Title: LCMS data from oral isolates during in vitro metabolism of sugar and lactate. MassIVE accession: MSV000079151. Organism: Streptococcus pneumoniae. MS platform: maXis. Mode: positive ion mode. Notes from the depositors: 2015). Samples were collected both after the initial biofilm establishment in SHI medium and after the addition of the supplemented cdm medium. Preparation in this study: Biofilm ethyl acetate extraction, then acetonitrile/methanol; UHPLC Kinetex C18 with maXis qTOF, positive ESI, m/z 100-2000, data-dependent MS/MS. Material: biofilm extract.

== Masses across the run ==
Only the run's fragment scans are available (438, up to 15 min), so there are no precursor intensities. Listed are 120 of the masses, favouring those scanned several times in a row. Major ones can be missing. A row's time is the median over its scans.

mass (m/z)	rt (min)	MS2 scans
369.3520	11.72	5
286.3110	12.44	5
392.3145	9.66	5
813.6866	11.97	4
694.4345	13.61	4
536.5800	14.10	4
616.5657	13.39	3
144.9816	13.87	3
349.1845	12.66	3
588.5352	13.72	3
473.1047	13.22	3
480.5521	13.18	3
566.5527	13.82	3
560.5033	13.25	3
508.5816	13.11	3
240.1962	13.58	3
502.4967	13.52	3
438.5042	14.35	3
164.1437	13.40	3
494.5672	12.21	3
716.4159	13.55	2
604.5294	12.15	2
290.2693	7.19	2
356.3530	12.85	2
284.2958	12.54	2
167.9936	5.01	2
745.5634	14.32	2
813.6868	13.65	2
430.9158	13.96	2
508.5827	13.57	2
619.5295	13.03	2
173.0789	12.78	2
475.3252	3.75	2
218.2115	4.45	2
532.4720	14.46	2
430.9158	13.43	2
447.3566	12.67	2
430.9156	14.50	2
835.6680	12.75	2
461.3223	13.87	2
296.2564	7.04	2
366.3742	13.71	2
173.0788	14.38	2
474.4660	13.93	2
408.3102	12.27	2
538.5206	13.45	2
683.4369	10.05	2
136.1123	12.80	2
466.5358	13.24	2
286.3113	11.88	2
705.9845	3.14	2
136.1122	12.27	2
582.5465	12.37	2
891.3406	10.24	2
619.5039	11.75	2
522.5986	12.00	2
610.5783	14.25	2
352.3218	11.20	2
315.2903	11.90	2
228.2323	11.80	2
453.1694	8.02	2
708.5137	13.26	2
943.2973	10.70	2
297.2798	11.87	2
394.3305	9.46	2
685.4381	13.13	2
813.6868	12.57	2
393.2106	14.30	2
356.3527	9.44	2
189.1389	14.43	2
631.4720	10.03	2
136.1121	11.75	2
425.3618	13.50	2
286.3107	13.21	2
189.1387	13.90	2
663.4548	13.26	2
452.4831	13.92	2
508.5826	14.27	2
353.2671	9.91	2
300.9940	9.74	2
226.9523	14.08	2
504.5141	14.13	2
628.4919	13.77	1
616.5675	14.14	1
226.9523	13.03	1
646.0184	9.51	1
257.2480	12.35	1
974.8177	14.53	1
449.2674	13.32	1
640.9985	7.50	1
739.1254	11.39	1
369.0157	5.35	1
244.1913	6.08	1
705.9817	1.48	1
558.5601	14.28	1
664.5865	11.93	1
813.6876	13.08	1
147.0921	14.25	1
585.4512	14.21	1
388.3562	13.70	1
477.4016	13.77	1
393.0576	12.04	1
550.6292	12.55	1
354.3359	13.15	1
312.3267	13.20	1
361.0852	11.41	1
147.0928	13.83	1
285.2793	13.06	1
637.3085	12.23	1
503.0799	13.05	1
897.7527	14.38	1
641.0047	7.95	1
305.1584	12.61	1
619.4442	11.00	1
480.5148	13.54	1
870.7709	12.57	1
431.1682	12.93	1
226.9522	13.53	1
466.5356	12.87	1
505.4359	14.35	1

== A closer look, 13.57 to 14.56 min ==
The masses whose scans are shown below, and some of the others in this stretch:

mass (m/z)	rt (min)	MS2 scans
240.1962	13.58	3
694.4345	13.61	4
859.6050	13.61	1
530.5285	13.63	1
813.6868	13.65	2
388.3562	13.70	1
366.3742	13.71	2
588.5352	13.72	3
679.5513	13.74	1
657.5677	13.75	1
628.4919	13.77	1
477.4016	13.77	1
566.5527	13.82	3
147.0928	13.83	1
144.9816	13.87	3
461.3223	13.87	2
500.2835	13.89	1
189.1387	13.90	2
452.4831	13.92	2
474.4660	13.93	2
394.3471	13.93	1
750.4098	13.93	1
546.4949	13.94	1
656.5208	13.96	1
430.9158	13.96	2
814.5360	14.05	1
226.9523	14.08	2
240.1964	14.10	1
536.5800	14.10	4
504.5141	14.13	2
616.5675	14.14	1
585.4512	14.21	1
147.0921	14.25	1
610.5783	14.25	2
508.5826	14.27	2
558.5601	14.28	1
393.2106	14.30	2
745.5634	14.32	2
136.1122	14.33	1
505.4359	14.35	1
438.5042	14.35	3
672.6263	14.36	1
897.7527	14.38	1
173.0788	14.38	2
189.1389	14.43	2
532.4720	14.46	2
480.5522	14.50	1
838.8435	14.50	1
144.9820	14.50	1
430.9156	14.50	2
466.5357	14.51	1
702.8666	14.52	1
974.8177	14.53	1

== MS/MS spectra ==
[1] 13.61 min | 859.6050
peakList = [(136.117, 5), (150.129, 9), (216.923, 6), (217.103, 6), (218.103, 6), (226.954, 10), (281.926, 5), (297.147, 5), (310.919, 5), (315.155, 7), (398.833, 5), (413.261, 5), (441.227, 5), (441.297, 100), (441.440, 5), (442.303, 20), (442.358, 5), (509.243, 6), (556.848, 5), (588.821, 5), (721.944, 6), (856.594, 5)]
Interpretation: The ion is C52H84NaO8+. A better scan would help confirm this. Estimated probability 0.97.
Peaks: 413.261: C24H38NaO4+

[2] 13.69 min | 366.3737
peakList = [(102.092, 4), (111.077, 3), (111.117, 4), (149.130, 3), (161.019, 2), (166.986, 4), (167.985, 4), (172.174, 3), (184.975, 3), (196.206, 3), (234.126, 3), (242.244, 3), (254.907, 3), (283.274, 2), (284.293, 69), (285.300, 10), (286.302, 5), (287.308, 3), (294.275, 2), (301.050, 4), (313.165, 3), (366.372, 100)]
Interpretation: Likely formula C24H47NO ([M+H]+, ion C24H48NO+). Estimated probability 0.80.
Peaks: 102.092: C5H12NO+; 111.117: C8H15+; 284.293: C18H38NO+ loss of C6H10; 366.372: precursor

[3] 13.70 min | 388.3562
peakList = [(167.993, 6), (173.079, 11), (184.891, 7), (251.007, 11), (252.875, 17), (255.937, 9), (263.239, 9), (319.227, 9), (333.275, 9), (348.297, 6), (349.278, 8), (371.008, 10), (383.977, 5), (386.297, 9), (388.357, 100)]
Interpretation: Comes out with scan 2, and the two masses fit one molecule, C24H47NO, as [M+H]+ there and [M+Na]+ here. So this ion is probably C24H47NNaO+.

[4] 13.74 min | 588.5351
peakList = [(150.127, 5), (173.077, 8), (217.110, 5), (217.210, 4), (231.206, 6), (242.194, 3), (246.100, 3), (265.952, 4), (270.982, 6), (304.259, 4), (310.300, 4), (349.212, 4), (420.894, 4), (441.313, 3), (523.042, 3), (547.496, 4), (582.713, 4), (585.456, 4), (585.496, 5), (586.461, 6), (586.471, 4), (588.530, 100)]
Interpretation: Ion formula probably C36H71NNaO3+. Another ion of the same compound would help confirm this.

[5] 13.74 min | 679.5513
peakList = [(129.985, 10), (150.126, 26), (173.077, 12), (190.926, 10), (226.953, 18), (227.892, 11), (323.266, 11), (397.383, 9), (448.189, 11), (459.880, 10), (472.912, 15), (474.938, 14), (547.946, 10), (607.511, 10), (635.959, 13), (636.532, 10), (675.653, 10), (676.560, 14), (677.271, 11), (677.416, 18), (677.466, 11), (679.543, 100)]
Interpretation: Ion formula probably C39H76NaO7+. Another ion of the same compound would help confirm this. Some main peaks are unassigned, so the spectrum may be mixed.

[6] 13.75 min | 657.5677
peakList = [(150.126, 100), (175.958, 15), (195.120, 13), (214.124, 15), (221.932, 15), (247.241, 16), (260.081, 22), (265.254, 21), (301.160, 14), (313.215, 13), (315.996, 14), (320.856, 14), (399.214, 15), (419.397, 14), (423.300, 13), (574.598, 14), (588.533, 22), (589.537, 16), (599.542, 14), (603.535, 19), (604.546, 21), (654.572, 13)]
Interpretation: Ion formula probably C39H77O7+. A better scan would help confirm this. Some main peaks are unassigned, so the spectrum may be mixed.

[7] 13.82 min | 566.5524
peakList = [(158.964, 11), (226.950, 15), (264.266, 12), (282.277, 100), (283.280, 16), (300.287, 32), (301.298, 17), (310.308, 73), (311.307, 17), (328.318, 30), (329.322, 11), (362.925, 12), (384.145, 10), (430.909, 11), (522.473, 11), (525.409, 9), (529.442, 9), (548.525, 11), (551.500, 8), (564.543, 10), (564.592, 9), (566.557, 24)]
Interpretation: Ion formula probably C36H72NO3+. Estimated probability 0.79.
Peaks: 264.266: C18H34N+; 282.277: C18H36NO+; 300.287: C18H38NO2+; 310.308: C20H40NO+; 328.318: C20H42NO2+

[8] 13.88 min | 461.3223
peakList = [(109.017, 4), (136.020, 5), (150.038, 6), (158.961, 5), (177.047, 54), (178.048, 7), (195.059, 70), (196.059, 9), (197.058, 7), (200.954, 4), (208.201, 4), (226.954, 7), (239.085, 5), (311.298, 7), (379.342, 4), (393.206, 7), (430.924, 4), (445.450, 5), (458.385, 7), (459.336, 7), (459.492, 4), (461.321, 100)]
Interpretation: Likely formula C27H44N2O2S ([M+H]+, ion C27H45N2O2S+). Estimated probability 0.81. Class: Benzothiazoles.
Structure candidates for C27H44N2O2S [M+H]+, most likely first: CCCCCCCCCCCCCCCCCC(=O)OCCNc1nc2ccccc2s1 (in silico) 0.14; not listed 0.86
Peaks: 150.038: C8H8NS+; 177.047: C9H9N2S+; 195.059: C9H11N2OS+; 197.058: C13H9O2+; 461.321: precursor

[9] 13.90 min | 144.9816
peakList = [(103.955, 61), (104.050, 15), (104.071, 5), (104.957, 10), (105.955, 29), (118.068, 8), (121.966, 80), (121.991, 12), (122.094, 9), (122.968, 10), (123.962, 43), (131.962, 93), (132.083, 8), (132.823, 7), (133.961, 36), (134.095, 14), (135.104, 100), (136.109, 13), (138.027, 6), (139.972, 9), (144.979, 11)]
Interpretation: Reads as inorganic or metal-containing ion. Estimated probability 0.80.

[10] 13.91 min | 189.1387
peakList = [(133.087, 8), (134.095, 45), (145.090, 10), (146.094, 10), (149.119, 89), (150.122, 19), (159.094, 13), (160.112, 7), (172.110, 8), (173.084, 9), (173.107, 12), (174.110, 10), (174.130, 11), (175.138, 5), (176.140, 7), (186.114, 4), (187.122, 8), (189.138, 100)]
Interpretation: Likely formula C12H16N2 ([M+H]+, ion C12H17N2+). Estimated probability 0.85.
Peaks: 134.095: C9H12N+ loss of C3H5N; 160.112: C11H14N+ loss of CH3N; 172.110: C12H14N+ loss of NH3; 173.107: C11H13N2+ loss of CH4; 189.138: precursor

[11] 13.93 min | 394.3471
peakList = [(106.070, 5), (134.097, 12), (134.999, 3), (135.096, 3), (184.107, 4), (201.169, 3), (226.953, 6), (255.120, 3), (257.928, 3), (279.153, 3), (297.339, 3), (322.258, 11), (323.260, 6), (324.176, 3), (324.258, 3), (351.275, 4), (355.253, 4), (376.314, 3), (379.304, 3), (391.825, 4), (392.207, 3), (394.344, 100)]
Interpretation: Ion formula probably C28H44N+. A better scan would help confirm this.

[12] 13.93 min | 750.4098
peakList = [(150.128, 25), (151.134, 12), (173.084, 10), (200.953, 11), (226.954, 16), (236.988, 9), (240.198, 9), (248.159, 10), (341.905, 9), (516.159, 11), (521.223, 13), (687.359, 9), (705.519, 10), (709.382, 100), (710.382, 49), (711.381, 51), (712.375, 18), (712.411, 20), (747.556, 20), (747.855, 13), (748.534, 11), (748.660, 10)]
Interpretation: Formula candidates: C39H60NO13+, score 0.18.

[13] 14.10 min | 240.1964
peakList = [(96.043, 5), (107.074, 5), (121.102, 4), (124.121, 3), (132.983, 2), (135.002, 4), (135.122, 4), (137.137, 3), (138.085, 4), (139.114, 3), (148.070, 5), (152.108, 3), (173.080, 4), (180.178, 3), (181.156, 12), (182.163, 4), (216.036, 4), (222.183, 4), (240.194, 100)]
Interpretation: Ion formula probably C14H26NO2+. A better scan would help confirm this.

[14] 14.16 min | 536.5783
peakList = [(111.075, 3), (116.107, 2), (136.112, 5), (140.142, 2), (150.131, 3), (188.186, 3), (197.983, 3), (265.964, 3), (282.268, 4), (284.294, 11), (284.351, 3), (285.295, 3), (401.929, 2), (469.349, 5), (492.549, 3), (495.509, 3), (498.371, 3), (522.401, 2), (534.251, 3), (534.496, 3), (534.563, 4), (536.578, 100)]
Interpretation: Ion formula probably C36H74NO+. A better scan would help confirm this.

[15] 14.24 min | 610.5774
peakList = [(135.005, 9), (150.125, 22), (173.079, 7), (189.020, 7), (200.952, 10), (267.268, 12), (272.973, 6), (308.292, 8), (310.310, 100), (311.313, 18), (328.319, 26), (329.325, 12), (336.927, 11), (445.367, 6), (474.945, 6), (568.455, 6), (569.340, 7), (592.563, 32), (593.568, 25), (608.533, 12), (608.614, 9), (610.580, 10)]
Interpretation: Likely formula C38H75NO4 ([M+H]+, ion C38H76NO4+). Estimated probability 0.91.
Peaks: 173.079: C8H13O4+; 267.268: C18H35O+; 308.292: C20H38NO+; 310.310: C20H40NO+; 328.319: C20H42NO2+; 592.563: C38H74NO3+ loss of H2O; 610.580: precursor

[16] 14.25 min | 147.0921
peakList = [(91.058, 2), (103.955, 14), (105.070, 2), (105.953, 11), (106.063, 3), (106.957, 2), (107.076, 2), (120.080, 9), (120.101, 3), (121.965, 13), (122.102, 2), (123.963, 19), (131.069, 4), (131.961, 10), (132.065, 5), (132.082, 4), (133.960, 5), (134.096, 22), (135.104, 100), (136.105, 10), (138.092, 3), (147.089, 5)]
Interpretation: Ion formula probably C9H11N2+. The call may need more than this one scan. Some main peaks are unassigned, so the spectrum may be mixed.

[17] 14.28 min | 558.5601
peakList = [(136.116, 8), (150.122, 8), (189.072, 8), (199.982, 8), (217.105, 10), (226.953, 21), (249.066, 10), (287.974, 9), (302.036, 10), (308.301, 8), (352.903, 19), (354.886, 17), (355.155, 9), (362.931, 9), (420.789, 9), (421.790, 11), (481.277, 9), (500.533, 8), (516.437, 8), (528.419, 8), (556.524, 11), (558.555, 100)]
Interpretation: Ion formula probably C36H73NNaO+. Another ion of the same compound would help confirm this.

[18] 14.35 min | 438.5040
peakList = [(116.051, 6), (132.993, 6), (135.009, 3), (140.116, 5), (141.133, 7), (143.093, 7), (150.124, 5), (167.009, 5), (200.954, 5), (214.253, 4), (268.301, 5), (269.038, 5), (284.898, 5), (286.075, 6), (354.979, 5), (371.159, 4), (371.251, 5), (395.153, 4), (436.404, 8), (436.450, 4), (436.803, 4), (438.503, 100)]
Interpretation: Ion formula probably C30H64N+. A better scan would help confirm this.

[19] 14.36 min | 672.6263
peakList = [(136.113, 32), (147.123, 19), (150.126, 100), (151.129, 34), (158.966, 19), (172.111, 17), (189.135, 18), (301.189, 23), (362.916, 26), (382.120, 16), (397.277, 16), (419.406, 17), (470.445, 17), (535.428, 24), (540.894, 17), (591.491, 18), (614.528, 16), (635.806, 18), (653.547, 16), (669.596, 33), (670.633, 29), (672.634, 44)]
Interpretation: The ion is C42H83NNaO3+. Another ion of the same compound would help confirm this. Some main peaks are unassigned, so the spectrum may be mixed.

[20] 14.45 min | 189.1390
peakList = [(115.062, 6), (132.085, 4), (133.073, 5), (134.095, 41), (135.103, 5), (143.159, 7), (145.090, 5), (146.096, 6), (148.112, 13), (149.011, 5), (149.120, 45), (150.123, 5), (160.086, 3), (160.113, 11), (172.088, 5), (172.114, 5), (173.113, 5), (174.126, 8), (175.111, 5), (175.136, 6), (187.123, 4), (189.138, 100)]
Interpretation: Likely formula C12H16N2 ([M+H]+, ion C12H17N2+). Estimated probability 0.84.
Peaks: 134.095: C9H12N+ loss of C3H5N; 146.096: C10H12N+ loss of C2H5N; 148.112: C10H14N+ loss of C2H3N; 160.113: C11H14N+ loss of CH3N; 189.138: precursor

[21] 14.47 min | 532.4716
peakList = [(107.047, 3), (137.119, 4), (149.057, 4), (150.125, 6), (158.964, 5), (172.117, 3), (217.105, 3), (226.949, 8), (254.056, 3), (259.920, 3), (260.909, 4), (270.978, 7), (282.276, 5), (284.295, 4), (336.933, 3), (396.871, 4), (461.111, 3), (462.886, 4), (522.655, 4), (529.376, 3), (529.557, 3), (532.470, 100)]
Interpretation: Ion formula probably C32H63NNaO3+. Another ion of the same compound would help confirm this.

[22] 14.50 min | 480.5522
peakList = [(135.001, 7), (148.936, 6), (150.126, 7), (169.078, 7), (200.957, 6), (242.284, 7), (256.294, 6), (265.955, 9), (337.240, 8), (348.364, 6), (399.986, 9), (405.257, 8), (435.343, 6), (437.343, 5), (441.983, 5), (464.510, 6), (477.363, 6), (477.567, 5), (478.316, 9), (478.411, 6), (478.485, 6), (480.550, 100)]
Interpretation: Ion formula probably C33H70N+.

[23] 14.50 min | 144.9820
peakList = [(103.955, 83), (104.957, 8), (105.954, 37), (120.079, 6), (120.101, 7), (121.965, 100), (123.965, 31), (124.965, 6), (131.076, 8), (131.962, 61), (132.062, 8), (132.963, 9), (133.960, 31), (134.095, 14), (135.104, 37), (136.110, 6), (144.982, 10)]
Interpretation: Reads as inorganic or metal-containing ion. Estimated probability 0.80.

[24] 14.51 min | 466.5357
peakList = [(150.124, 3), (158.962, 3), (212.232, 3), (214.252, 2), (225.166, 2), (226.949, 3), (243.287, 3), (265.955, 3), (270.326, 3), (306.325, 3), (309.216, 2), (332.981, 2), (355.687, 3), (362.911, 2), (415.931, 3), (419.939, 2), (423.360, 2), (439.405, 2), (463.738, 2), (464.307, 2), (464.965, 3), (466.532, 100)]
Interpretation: Ion formula probably C32H68N+.

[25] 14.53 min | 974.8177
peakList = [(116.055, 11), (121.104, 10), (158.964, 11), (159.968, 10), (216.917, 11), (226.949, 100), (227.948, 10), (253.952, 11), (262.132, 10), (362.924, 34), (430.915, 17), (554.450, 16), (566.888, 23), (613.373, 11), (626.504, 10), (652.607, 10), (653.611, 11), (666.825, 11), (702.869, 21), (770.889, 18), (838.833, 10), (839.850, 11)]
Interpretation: Ion formula probably C63H108NO6+. Some main peaks are unassigned, so the spectrum may be mixed.

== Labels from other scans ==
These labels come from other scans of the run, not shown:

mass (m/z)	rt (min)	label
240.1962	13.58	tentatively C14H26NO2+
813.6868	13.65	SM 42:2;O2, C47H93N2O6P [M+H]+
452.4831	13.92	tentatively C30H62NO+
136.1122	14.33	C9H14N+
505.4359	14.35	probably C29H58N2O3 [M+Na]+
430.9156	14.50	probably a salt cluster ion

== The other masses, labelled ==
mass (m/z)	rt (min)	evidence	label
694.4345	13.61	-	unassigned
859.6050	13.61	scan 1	probably C52H84NaO8+
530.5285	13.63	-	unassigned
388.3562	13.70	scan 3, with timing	probably [M+Na]+ of the molecule that gives 366.3742 (C24H47NO)
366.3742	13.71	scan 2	probably C24H47NO [M+H]+
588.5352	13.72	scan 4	tentatively C36H71NNaO3+
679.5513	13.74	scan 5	tentatively C39H76NaO7+ (the spectrum may be mixed)
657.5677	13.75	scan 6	tentatively C39H77O7+ (the spectrum may be mixed)
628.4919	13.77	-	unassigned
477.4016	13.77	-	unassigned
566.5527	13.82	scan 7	tentatively C36H72NO3+
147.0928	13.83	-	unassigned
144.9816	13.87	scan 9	probably an inorganic or metal-containing ion
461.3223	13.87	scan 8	probably C27H44N2O2S [M+H]+
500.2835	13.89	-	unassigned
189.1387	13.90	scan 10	probably C12H16N2 [M+H]+
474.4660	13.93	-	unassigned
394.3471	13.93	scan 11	tentatively C28H44N+
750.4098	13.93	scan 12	unassigned
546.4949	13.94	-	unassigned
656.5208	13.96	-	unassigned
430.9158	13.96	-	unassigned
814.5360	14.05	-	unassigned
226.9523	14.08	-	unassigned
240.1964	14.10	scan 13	tentatively C14H26NO2+
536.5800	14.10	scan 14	tentatively C36H74NO+
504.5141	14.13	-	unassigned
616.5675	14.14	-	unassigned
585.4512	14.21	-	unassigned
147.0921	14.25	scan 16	tentatively C9H11N2+ (the spectrum may be mixed)
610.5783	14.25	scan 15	probably C38H75NO4 [M+H]+
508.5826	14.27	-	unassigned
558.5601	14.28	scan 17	tentatively C36H73NNaO+
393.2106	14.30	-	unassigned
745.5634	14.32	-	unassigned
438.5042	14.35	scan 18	tentatively C30H64N+
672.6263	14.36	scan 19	probably C42H83NNaO3+ (the spectrum may be mixed)
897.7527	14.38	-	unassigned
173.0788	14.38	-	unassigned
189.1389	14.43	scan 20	probably C12H16N2 [M+H]+
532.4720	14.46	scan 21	tentatively C32H63NNaO3+
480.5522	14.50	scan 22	tentatively C33H70N+
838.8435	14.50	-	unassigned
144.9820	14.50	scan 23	probably an inorganic or metal-containing ion
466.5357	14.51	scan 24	tentatively C32H68N+
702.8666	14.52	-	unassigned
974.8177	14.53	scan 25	tentatively C63H108NO6+ (the spectrum may be mixed)

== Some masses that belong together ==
- At 13.71 min, 2 masses probably come from one molecule, C24H47NO: 366.3742 [M+H]+ and 388.3562 [M+Na]+.